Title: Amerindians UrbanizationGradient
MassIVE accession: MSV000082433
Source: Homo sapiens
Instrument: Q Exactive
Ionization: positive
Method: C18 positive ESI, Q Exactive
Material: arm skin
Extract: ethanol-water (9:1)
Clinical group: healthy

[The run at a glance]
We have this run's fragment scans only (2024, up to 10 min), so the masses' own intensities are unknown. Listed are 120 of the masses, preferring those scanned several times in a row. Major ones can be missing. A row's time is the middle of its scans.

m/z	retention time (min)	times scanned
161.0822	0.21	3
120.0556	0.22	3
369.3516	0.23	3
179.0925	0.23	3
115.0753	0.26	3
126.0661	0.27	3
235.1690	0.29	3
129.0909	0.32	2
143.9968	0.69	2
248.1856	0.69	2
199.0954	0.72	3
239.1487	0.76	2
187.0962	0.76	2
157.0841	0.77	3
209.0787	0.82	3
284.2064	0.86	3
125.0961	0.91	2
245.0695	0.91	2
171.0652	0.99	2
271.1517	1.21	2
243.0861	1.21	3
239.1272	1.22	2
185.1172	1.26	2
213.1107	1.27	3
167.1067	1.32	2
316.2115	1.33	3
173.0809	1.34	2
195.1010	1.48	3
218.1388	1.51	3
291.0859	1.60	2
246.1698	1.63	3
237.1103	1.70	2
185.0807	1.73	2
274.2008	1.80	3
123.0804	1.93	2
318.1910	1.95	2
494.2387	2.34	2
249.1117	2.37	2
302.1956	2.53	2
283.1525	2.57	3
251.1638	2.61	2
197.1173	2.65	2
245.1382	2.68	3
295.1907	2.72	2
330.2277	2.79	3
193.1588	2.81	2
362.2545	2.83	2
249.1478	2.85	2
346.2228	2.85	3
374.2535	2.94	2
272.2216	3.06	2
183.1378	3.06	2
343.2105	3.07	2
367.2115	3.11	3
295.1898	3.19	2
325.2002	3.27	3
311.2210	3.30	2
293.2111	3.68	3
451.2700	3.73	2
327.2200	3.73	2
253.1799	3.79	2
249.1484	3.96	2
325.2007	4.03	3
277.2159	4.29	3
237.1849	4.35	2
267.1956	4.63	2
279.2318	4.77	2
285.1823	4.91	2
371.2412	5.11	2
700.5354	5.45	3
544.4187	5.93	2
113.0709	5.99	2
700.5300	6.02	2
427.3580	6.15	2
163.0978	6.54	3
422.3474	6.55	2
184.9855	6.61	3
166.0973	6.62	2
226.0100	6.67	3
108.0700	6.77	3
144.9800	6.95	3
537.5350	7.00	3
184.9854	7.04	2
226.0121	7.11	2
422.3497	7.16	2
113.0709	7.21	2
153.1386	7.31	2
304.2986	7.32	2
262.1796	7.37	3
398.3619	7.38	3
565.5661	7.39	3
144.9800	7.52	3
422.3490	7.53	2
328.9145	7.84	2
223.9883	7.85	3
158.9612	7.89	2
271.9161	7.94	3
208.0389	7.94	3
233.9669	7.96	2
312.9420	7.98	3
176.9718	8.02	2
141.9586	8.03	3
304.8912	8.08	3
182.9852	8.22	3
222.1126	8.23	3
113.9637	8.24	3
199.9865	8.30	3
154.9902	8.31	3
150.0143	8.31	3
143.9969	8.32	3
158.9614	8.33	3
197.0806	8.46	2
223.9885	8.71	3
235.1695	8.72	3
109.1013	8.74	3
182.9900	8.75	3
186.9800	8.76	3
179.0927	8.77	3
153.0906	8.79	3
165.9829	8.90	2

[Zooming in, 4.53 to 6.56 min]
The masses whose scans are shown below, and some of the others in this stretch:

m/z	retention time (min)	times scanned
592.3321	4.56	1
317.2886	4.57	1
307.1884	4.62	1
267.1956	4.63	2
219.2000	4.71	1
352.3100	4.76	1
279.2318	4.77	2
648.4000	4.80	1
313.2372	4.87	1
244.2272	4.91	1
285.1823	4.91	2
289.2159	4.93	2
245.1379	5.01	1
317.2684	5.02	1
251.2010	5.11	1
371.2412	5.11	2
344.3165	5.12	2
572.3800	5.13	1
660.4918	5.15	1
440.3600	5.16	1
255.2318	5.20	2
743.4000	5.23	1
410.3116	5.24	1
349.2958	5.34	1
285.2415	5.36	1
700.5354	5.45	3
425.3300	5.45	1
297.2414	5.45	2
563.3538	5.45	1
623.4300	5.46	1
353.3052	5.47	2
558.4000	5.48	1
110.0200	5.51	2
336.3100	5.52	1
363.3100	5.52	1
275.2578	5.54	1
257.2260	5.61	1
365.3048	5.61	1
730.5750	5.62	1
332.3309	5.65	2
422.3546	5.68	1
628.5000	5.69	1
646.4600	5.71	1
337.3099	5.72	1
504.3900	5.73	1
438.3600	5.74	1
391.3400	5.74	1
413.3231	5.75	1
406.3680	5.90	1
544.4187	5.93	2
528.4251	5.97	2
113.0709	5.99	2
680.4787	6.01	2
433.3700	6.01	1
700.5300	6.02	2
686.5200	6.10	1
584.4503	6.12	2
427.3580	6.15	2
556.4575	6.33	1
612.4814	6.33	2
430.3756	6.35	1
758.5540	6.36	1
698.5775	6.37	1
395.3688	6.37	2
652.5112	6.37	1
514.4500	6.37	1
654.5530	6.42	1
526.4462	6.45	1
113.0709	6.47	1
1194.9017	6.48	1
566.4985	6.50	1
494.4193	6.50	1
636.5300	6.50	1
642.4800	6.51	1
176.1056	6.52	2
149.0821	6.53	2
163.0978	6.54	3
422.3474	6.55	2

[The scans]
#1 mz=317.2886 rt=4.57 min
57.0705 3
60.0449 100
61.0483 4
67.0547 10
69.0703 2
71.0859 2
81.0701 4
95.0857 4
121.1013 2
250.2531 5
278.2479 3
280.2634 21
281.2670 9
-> Low-mass fragments fit 67.0547 C5H7+, 60.0449 C2H6NO+. No formula scored well. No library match.

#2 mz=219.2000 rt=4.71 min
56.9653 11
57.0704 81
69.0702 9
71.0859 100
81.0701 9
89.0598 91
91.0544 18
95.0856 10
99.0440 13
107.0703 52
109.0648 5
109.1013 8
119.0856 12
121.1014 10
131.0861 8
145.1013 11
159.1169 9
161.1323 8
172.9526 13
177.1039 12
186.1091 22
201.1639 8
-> No formula scored well. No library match.

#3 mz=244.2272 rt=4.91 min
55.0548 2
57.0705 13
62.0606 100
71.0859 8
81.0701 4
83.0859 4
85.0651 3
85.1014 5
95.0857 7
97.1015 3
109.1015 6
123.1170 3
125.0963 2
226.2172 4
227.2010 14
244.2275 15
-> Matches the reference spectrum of N-lauroylethanolamine. Formula C14H29NO2, ion [M+H]+, structure C(O)CNC(=O)CCCCCCCCCCC. Shorthand NAE 12:0. Chain isomers are possible.
Assigned peaks: 244.2275 precursor | 227.2010 C14H27O2+ loss of NH3 | 226.2172 C14H28NO+ loss of H2O | 109.1015 C8H13+ | 95.0857 C7H11+ | 81.0701 C6H9+ | 71.0859 C5H11+ | 62.0606 C2H8NO+ | 57.0705 C4H9+ | 55.0548 C4H7+

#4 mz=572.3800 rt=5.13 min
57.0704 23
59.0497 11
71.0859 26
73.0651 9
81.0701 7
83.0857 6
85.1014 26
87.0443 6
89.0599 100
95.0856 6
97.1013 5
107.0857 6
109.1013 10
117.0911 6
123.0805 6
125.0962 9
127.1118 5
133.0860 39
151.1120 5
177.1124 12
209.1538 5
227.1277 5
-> Tentative composition C30H54NO9+. This scan alone may not settle the call.
Assigned peaks: 227.1277 C12H19O4+ | 209.1538 C13H21O2+ | 177.1124 C8H17O4+ | 151.1120 C10H15O+ | 127.1118 C8H15O+ | 117.0911 C6H13O2+ | 109.1013 C8H13+ | 107.0857 C8H11+ | 97.1013 C7H13+ | 95.0856 C7H11+ | 89.0599 C4H9O2+ | 87.0443 C4H7O2+ | 85.1014 C6H13+ | 83.0857 C6H11+ | 81.0701 C6H9+ | 73.0651 C4H9O+ | 71.0859 C5H11+ | 59.0497 C3H7O+ | 57.0704 C4H9+

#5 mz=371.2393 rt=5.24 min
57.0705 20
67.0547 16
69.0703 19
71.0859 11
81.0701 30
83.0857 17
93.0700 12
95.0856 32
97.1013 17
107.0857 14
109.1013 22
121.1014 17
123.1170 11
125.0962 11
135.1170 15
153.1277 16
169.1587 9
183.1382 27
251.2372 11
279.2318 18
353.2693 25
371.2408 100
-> Likely formula C18H36O6 ([M+Na]+, ion C18H36NaO6+). This ion alone may not settle the call.
Assigned peaks: 371.2408 precursor | 279.2318 C18H31O2+ | 251.2372 C17H31O+ | 183.1382 C11H19O2+ | 169.1587 C11H21O+ | 153.1277 C10H17O+ | 135.1170 C10H15+ | 123.1170 C9H15+ | 109.1013 C8H13+ | 107.0857 C8H11+ | 97.1013 C7H13+ | 95.0856 C7H11+ | 93.0700 C7H9+ | 83.0857 C6H11+ | 81.0701 C6H9+ | 71.0859 C5H11+ | 69.0703 C5H9+ | 67.0547 C5H7+ | 57.0705 C4H9+

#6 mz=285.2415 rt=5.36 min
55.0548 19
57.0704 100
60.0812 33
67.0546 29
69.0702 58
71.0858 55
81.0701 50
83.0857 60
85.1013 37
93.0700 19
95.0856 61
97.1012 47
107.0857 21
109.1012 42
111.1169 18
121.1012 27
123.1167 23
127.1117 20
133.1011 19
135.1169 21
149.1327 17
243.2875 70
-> Ion formula C17H33O3+; adduct and structure open.
Assigned peaks: 149.1327 C11H17+ | 135.1169 C10H15+ | 127.1117 C8H15O+ | 123.1167 C9H15+ | 111.1169 C8H15+ | 109.1012 C8H13+ | 107.0857 C8H11+ | 97.1012 C7H13+ | 95.0856 C7H11+ | 93.0700 C7H9+ | 85.1013 C6H13+ | 83.0857 C6H11+ | 81.0701 C6H9+ | 71.0858 C5H11+ | 69.0702 C5H9+ | 67.0546 C5H7+ | 57.0704 C4H9+ | 55.0548 C4H7+

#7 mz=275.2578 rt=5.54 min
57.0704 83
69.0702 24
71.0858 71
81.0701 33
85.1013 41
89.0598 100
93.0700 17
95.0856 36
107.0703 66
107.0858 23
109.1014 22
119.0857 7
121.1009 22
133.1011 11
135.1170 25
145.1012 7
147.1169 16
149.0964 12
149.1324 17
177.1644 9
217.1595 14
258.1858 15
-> Likely formula C16H34O3 ([M+H]+, ion C16H35O3+).
Assigned peaks: 177.1644 C13H21+ | 149.1324 C11H17+ | 135.1170 C10H15+ | 109.1014 C8H13+ | 107.0858 C8H11+ | 107.0703 C4H11O3+ | 95.0856 C7H11+ | 93.0700 C7H9+ | 85.1013 C6H13+ | 81.0701 C6H9+ | 71.0858 C5H11+ | 69.0702 C5H9+ | 57.0704 C4H9+

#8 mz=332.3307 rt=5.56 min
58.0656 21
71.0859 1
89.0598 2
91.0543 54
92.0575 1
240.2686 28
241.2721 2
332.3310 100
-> Ion formula C23H42N+; adduct and structure open.
Assigned peaks: 332.3310 precursor | 240.2686 C16H34N+ loss of C7H8 | 91.0543 C7H7+ | 58.0656 C3H8N+

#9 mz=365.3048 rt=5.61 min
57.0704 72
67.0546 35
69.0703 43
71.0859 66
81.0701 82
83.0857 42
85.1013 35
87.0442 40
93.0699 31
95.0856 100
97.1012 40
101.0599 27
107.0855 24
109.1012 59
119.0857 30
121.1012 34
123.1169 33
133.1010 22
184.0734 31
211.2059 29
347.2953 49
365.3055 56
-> Level 3: related to FA 18:2;O, with +C5H8 (+68.0626 Da). That gives C23H40O3 ([M+H]+). The formula is firmer than the structure.
Assigned peaks: 365.3055 precursor | 347.2953 C23H39O2+ loss of H2O | 123.1169 C9H15+ | 119.0857 C9H11+ | 109.1012 C8H13+ | 107.0855 C8H11+ | 97.1012 C7H13+ | 95.0856 C7H11+ | 93.0699 C7H9+ | 85.1013 C6H13+ | 83.0857 C6H11+ | 81.0701 C6H9+ | 71.0859 C5H11+ | 69.0703 C5H9+ | 67.0546 C5H7+ | 57.0704 C4H9+

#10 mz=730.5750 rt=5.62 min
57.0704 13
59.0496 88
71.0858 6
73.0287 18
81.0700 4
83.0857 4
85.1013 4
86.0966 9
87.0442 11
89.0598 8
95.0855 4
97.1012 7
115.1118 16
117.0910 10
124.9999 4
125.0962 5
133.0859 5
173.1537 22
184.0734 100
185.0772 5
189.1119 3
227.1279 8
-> Tentative composition C41H81NO7P+. Likely class: Glycerophospholipids.
Assigned peaks: 227.1279 C12H19O4+ | 184.0734 C5H15NO4P+ | 173.1537 C10H21O2+ | 124.9999 C2H6O4P+ | 117.0910 C6H13O2+ | 115.1118 C7H15O+ | 97.1012 C7H13+ | 95.0855 C7H11+ | 87.0442 C4H7O2+ | 86.0966 C5H12N+ | 81.0700 C6H9+ | 73.0287 C3H5O2+ | 71.0858 C5H11+ | 59.0496 C3H7O+ | 57.0704 C4H9+

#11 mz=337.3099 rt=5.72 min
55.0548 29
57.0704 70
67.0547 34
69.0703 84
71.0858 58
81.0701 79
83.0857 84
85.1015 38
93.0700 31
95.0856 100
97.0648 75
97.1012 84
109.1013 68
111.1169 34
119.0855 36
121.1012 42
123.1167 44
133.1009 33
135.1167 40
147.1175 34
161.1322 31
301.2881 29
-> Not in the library, but it fragments like FA 22:1 offset by -2.0157 = -H2. So [M+H]+ of C22H40O2. Reads as two fewer hydrogens (one more ring or double bond). The scaffold is a hypothesis.
Assigned peaks: 301.2881 C22H37+ loss of 2 H2O | 161.1322 C12H17+ | 147.1175 C11H15+ | 135.1167 C10H15+ | 123.1167 C9H15+ | 119.0855 C9H11+ | 111.1169 C8H15+ | 109.1013 C8H13+ | 97.1012 C7H13+ | 97.0648 C6H9O+ | 95.0856 C7H11+ | 93.0700 C7H9+ | 85.1015 C6H13+ | 83.0857 C6H11+ | 81.0701 C6H9+ | 71.0858 C5H11+ | 69.0703 C5H9+ | 67.0547 C5H7+ | 57.0704 C4H9+ | 55.0548 C4H7+

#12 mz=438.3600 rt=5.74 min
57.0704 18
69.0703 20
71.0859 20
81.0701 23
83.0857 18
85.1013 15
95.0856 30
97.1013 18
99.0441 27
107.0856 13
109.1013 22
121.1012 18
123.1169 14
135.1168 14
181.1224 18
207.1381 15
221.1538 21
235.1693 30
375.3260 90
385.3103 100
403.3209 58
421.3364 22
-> Likely formula C26H44O4 ([M+NH4]+, ion C26H48NO4+).
Assigned peaks: 403.3209 C26H43O3+ loss of H2O + NH3 | 385.3103 C26H41O2+ loss of 2 H2O + NH3 | 375.3260 C25H43O2+ loss of CH5NO2 | 235.1693 C15H23O2+ | 221.1538 C14H21O2+ | 207.1381 C13H19O2+ | 181.1224 C11H17O2+ | 135.1168 C10H15+ | 123.1169 C9H15+ | 109.1013 C8H13+ | 107.0856 C8H11+ | 99.0441 C5H7O2+ | 97.1013 C7H13+ | 95.0856 C7H11+ | 85.1013 C6H13+ | 83.0857 C6H11+ | 81.0701 C6H9+ | 71.0859 C5H11+ | 69.0703 C5H9+ | 57.0704 C4H9+

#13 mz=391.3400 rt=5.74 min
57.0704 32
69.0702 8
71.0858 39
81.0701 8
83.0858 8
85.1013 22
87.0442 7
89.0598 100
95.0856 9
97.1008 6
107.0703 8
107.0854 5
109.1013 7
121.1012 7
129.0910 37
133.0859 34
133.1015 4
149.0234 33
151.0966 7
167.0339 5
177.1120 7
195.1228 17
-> Ion formula C22H47O5+; adduct and structure open.
Assigned peaks: 195.1228 C8H19O5+ | 151.0966 C6H15O4+ | 129.0910 C7H13O2+ | 109.1013 C8H13+ | 107.0854 C8H11+ | 107.0703 C4H11O3+ | 97.1008 C7H13+ | 95.0856 C7H11+ | 87.0442 C4H7O2+ | 85.1013 C6H13+ | 83.0858 C6H11+ | 81.0701 C6H9+ | 71.0858 C5H11+ | 69.0702 C5H9+ | 57.0704 C4H9+

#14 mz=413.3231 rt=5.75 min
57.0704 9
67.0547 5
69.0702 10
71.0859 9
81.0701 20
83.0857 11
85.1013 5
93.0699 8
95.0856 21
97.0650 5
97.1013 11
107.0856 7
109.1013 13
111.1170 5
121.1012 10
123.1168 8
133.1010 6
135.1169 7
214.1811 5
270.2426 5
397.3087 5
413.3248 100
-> Tentatively 2-[2-[2-(2-tetradecoxyethoxy)ethoxy]ethoxy]ethanol, CCCCCCCCCCCCCCOCCOCCOCCOCCO or a related isomer (C22H46O5, [M+Na]+). This ion alone may not settle the call.
Assigned peaks: 413.3248 precursor | 135.1169 C10H15+ | 123.1168 C9H15+ | 111.1170 C8H15+ | 109.1013 C8H13+ | 107.0856 C8H11+ | 97.1013 C7H13+ | 97.0650 C6H9O+ | 95.0856 C7H11+ | 93.0699 C7H9+ | 85.1013 C6H13+ | 83.0857 C6H11+ | 81.0701 C6H9+ | 71.0859 C5H11+ | 69.0702 C5H9+ | 67.0547 C5H7+ | 57.0704 C4H9+

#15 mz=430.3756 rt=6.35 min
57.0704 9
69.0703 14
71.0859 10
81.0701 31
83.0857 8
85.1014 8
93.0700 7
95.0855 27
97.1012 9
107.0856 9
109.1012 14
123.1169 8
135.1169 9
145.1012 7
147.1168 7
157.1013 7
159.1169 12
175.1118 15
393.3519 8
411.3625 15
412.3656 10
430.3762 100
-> Likely formula C29H48O2 ([M+H]+, ion C29H49O2+). What was isolated is the M+1 isotope of that ion.

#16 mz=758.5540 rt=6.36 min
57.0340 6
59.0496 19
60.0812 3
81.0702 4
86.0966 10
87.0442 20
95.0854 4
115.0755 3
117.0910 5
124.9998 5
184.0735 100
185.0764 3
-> Low-mass fragments fit 87.0442 C4H7O2+, 86.0966 C5H12N+, 59.0496 C3H7O+, 57.0340 C3H5O+. Tentative formulas, best first: C43H77NNaO8+, score 0.09. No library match.

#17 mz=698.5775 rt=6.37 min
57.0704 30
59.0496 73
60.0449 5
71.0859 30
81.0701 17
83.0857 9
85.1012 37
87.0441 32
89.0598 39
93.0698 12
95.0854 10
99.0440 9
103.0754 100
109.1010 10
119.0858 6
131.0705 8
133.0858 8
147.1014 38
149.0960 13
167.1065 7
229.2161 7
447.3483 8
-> Tentative composition C37H80NO10+.
Assigned peaks: 229.2161 C14H29O2+ | 167.1065 C10H15O2+ | 149.0960 C10H13O+ | 147.1014 C7H15O3+ | 131.0705 C6H11O3+ | 119.0858 C9H11+ | 109.1010 C8H13+ | 103.0754 C5H11O2+ | 99.0440 C5H7O2+ | 95.0854 C7H11+ | 93.0698 C7H9+ | 87.0441 C4H7O2+ | 85.1012 C6H13+ | 83.0857 C6H11+ | 81.0701 C6H9+ | 71.0859 C5H11+ | 59.0496 C3H7O+ | 57.0704 C4H9+
Ranked candidates for C37H76O10 [M+NH4]+: CCCCCCCCCCCCCCCCCCOCCOCCOCCOCCOCCOCCOCCOCCOCCOC, p=0.38 | not listed, p=0.62

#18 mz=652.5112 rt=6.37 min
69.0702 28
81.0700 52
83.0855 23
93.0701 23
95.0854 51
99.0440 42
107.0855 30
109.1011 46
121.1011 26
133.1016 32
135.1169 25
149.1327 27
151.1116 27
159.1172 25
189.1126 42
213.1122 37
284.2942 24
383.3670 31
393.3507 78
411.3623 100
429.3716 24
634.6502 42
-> Tentative composition C38H70NO7+. This scan alone may not settle the call.
Assigned peaks: 429.3716 C29H49O2+ | 383.3670 C28H47+ | 284.2942 C18H38NO+ | 213.1122 C11H17O4+ | 189.1126 C9H17O4+ | 159.1172 C12H15+ | 151.1116 C10H15O+ | 149.1327 C11H17+ | 135.1169 C10H15+ | 109.1011 C8H13+ | 107.0855 C8H11+ | 99.0440 C5H7O2+ | 95.0854 C7H11+ | 93.0701 C7H9+ | 83.0855 C6H11+ | 81.0700 C6H9+ | 69.0702 C5H9+

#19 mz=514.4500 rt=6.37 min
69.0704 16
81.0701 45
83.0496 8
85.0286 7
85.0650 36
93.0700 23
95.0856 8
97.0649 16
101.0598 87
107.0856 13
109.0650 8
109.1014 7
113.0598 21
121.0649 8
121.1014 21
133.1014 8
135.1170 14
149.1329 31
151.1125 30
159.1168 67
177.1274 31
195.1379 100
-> Low-mass fragments fit 159.1168 C12H15+, 151.1125 C10H15O+, 149.1329 C11H17+, 135.1170 C10H15+, 109.1014 C8H13+, 107.0856 C8H11+, 95.0856 C7H11+, 93.0700 C7H9+, 85.0286 C4H5O2+, 83.0496 C5H7O+, 81.0701 C6H9+, 69.0704 C5H9+. No formula scored well. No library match.

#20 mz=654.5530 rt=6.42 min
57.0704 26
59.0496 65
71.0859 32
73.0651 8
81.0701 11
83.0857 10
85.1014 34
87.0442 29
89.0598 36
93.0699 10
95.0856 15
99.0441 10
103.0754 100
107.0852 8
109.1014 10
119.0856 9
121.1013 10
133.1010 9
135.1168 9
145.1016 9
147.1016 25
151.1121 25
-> Tentatively CCCCCCCCCCCCCCCCCCOCCOCCOCCOCCOCCOCCOCCOCCOC or a related isomer (C35H72O9, [M+NH4]+). This scan alone may not settle the call.
Assigned peaks: 151.1121 C10H15O+ | 147.1016 C7H15O3+ | 145.1016 C11H13+ | 135.1168 C10H15+ | 119.0856 C9H11+ | 109.1014 C8H13+ | 107.0852 C8H11+ | 103.0754 C5H11O2+ | 99.0441 C5H7O2+ | 95.0856 C7H11+ | 93.0699 C7H9+ | 87.0442 C4H7O2+ | 85.1014 C6H13+ | 83.0857 C6H11+ | 81.0701 C6H9+ | 73.0651 C4H9O+ | 71.0859 C5H11+ | 59.0496 C3H7O+ | 57.0704 C4H9+
Ranked candidates for C35H72O9 [M+NH4]+: CCCCCCCCCCCCCCCCCCOCCOCCOCCOCCOCCOCCOCCOCCOC, p=0.30 | not listed, p=0.70

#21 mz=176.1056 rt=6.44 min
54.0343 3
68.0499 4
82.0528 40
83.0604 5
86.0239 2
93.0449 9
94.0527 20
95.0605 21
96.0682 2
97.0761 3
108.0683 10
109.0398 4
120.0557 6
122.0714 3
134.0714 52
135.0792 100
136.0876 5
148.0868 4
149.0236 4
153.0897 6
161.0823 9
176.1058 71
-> No formula scored well. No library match.

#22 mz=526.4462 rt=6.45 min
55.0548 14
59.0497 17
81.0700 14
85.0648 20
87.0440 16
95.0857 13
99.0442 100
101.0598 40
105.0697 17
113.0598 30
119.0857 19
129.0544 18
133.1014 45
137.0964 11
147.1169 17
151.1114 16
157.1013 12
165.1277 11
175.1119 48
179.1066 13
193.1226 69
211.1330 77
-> Tentative formulas, best first: C31H60NO5+, score 0.81. Assuming C31H60NO5+: assigned ions: 211.1330 C12H19O3+, 193.1226 C12H17O2+, 179.1066 C11H15O2+, 175.1119 C12H15O+, 165.1277 C11H17O+, 157.1013 C12H13+, 151.1114 C10H15O+, 147.1169 C11H15+, 137.0964 C9H13O+, 129.0544 C6H9O3+, 119.0857 C9H11+, 113.0598 C6H9O2+, 105.0697 C8H9+, 101.0598 C5H9O2+, 99.0442 C5H7O2+, 95.0857 C7H11+, 87.0440 C4H7O2+, 85.0648 C5H9O+, 81.0700 C6H9+, 59.0497 C3H7O+, 55.0548 C4H7+. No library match.

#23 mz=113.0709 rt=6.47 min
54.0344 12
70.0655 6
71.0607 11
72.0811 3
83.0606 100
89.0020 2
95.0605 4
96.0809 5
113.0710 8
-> Likely formula C5H8N2O ([M+H]+, ion C5H9N2O+).
Assigned peaks: 113.0710 precursor | 83.0606 C4H7N2+ loss of CH2O | 71.0607 C3H7N2+ loss of C2H2O | 70.0655 C4H8N+ loss of HNCO | 54.0344 C3H4N+ loss of C2H5NO

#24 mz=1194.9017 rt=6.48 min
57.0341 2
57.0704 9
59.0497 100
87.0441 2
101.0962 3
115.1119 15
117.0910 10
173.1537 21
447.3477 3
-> Low-mass fragments fit 59.0497 C3H7O+, 57.0704 C4H9+. No formula scored well. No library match.

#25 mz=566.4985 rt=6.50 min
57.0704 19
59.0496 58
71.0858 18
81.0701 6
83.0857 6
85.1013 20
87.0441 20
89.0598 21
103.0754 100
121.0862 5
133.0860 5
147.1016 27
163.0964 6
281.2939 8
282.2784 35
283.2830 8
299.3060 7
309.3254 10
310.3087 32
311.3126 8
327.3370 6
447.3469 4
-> Tentative composition C31H68NO7+.
Assigned peaks: 282.2784 C18H36NO+ | 163.0964 C7H15O4+ | 147.1016 C7H15O3+ | 103.0754 C5H11O2+ | 87.0441 C4H7O2+ | 85.1013 C6H13+ | 83.0857 C6H11+ | 81.0701 C6H9+ | 71.0858 C5H11+ | 59.0496 C3H7O+ | 57.0704 C4H9+

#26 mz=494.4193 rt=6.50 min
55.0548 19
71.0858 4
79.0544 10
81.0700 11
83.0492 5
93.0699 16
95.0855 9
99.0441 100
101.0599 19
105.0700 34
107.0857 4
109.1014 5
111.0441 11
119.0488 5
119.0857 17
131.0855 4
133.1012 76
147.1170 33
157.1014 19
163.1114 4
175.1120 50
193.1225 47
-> Likely formula C30H52O4 ([M+NH4]+, ion C30H56NO4+).
Assigned peaks: 193.1225 C12H17O2+ | 175.1120 C12H15O+ | 163.1114 C11H15O+ | 157.1014 C12H13+ | 147.1170 C11H15+ | 131.0855 C10H11+ | 119.0857 C9H11+ | 119.0488 C8H7O+ | 111.0441 C6H7O2+ | 109.1014 C8H13+ | 107.0857 C8H11+ | 105.0700 C8H9+ | 101.0599 C5H9O2+ | 99.0441 C5H7O2+ | 95.0855 C7H11+ | 93.0699 C7H9+ | 83.0492 C5H7O+ | 81.0700 C6H9+ | 79.0544 C6H7+ | 55.0548 C4H7+

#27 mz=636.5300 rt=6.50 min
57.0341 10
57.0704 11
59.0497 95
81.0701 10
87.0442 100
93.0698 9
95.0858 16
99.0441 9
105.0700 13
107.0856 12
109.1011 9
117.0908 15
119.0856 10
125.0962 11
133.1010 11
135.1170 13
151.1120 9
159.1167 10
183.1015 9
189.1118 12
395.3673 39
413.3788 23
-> Low-mass fragments fit 159.1167 C12H15+, 135.1170 C10H15+, 119.0856 C9H11+, 109.1011 C8H13+, 107.0856 C8H11+, 105.0700 C8H9+, 95.0858 C7H11+, 93.0698 C7H9+, 87.0442 C4H7O2+, 81.0701 C6H9+, 59.0497 C3H7O+, 57.0704 C4H9+, 57.0341 C3H5O+. Tentative formulas, best first: C37H70N3O5+, score 0.22. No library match.

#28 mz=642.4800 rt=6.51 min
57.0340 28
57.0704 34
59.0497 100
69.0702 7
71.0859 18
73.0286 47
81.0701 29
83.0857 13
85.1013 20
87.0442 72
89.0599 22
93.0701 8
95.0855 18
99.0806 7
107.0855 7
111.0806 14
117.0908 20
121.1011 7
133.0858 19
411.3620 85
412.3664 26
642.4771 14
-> Likely formula C32H64O11 ([M+NH4]+, ion C32H68NO11+). This scan alone may not settle the call.
Assigned peaks: 642.4771 precursor | 117.0908 C6H13O2+ | 111.0806 C7H11O+ | 107.0855 C8H11+ | 99.0806 C6H11O+ | 95.0855 C7H11+ | 93.0701 C7H9+ | 89.0599 C4H9O2+ | 87.0442 C4H7O2+ | 85.1013 C6H13+ | 83.0857 C6H11+ | 81.0701 C6H9+ | 73.0286 C3H5O2+ | 71.0859 C5H11+ | 69.0702 C5H9+ | 59.0497 C3H7O+ | 57.0704 C4H9+ | 57.0340 C3H5O+
Ranked candidates for C32H64O11 [M+NH4]+: CCCCCCCCCCCCCOCCOCCOCCOCCOCCOCCOCCOCCOCCOC=O (in silico), p=0.12 | CCCCCCCCCCCCCOCCOCCOCCOCCOCCOCCOCCOCCOCCC(=O)O, p=0.04 | not listed, p=0.84

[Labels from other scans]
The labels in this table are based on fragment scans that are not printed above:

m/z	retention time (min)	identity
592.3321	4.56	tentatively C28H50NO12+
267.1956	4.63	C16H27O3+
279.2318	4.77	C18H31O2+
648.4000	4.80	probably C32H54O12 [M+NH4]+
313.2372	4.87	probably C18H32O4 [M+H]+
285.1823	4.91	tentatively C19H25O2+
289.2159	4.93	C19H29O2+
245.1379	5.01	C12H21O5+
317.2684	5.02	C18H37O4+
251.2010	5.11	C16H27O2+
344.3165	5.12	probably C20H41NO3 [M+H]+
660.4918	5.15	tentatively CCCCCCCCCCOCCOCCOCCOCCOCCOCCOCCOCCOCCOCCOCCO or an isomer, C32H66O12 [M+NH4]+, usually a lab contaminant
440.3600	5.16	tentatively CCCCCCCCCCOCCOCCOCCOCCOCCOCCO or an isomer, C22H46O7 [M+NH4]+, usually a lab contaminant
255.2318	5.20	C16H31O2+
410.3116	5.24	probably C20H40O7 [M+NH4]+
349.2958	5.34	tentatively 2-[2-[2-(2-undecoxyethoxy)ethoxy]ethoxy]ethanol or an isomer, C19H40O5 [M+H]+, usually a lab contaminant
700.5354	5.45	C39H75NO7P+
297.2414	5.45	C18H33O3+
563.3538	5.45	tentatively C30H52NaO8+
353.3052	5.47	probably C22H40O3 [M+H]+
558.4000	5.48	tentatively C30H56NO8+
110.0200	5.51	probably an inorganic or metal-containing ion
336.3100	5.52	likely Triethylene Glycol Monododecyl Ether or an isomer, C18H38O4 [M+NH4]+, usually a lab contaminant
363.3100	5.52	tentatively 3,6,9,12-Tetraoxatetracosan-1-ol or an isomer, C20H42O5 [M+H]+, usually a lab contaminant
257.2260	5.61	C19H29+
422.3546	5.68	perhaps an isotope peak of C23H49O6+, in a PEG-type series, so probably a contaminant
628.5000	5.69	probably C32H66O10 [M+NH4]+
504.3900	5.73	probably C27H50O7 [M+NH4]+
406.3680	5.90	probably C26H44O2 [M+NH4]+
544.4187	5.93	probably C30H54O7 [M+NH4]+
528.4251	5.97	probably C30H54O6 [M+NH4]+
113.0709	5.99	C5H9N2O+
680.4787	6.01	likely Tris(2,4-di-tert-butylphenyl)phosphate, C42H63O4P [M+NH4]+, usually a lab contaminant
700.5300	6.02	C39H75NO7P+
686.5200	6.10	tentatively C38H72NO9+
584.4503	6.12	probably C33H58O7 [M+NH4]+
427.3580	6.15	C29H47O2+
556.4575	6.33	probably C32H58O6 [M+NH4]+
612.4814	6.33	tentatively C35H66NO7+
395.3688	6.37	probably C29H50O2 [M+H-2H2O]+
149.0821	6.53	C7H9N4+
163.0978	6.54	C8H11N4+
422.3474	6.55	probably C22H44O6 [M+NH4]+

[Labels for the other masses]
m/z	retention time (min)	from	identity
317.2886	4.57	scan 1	unknown
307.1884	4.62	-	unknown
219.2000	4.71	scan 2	unknown
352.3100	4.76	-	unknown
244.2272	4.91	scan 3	putatively N-lauroylethanolamine or an isomer, C14H29NO2 [M+H]+
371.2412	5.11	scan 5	probably C18H36O6 [M+Na]+
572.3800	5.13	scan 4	tentatively C30H54NO9+
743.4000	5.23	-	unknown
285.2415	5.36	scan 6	C17H33O3+
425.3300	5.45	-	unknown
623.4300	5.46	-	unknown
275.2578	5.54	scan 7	probably C16H34O3 [M+H]+
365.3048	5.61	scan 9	probably C23H40O3 [M+H]+
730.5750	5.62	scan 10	tentatively C41H81NO7P+
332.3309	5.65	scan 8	C23H42N+
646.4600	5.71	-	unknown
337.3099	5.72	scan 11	probably C22H40O2 [M+H]+
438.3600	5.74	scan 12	probably C26H44O4 [M+NH4]+
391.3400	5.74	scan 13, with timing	probably [M+H]+ of the molecule that gives 413.3231 (C22H46O5), usually a lab contaminant
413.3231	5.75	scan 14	tentatively 2-[2-[2-(2-tetradecoxyethoxy)ethoxy]ethoxy]ethanol or an isomer, C22H46O5 [M+Na]+, usually a lab contaminant
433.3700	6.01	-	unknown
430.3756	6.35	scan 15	perhaps an isotope peak of C29H49O2+
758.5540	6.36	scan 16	unknown
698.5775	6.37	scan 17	tentatively C37H80NO10+
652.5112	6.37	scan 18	tentatively C38H70NO7+
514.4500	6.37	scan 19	unknown
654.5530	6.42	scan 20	tentatively CCCCCCCCCCCCCCCCCCOCCOCCOCCOCCOCCOCCOCCOCCOC or an isomer, C35H72O9 [M+NH4]+, usually a lab contaminant
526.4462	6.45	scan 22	unknown
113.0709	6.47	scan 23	probably C5H8N2O [M+H]+
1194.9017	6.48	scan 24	unknown
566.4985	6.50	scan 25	tentatively C31H68NO7+
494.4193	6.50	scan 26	probably C30H52O4 [M+NH4]+
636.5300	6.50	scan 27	unknown
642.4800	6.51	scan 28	probably C32H64O11 [M+NH4]+
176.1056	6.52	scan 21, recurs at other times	unknown (perhaps background, or a peak's tail)

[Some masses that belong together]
- At 5.75 min, 2 masses probably come from one molecule, tentatively 2-[2-[2-(2-tetradecoxyethoxy)ethoxy]ethoxy]ethanol or an isomer (C22H46O5), usually a lab contaminant: 413.3231 [M+Na]+ and 391.3400 [M+H]+.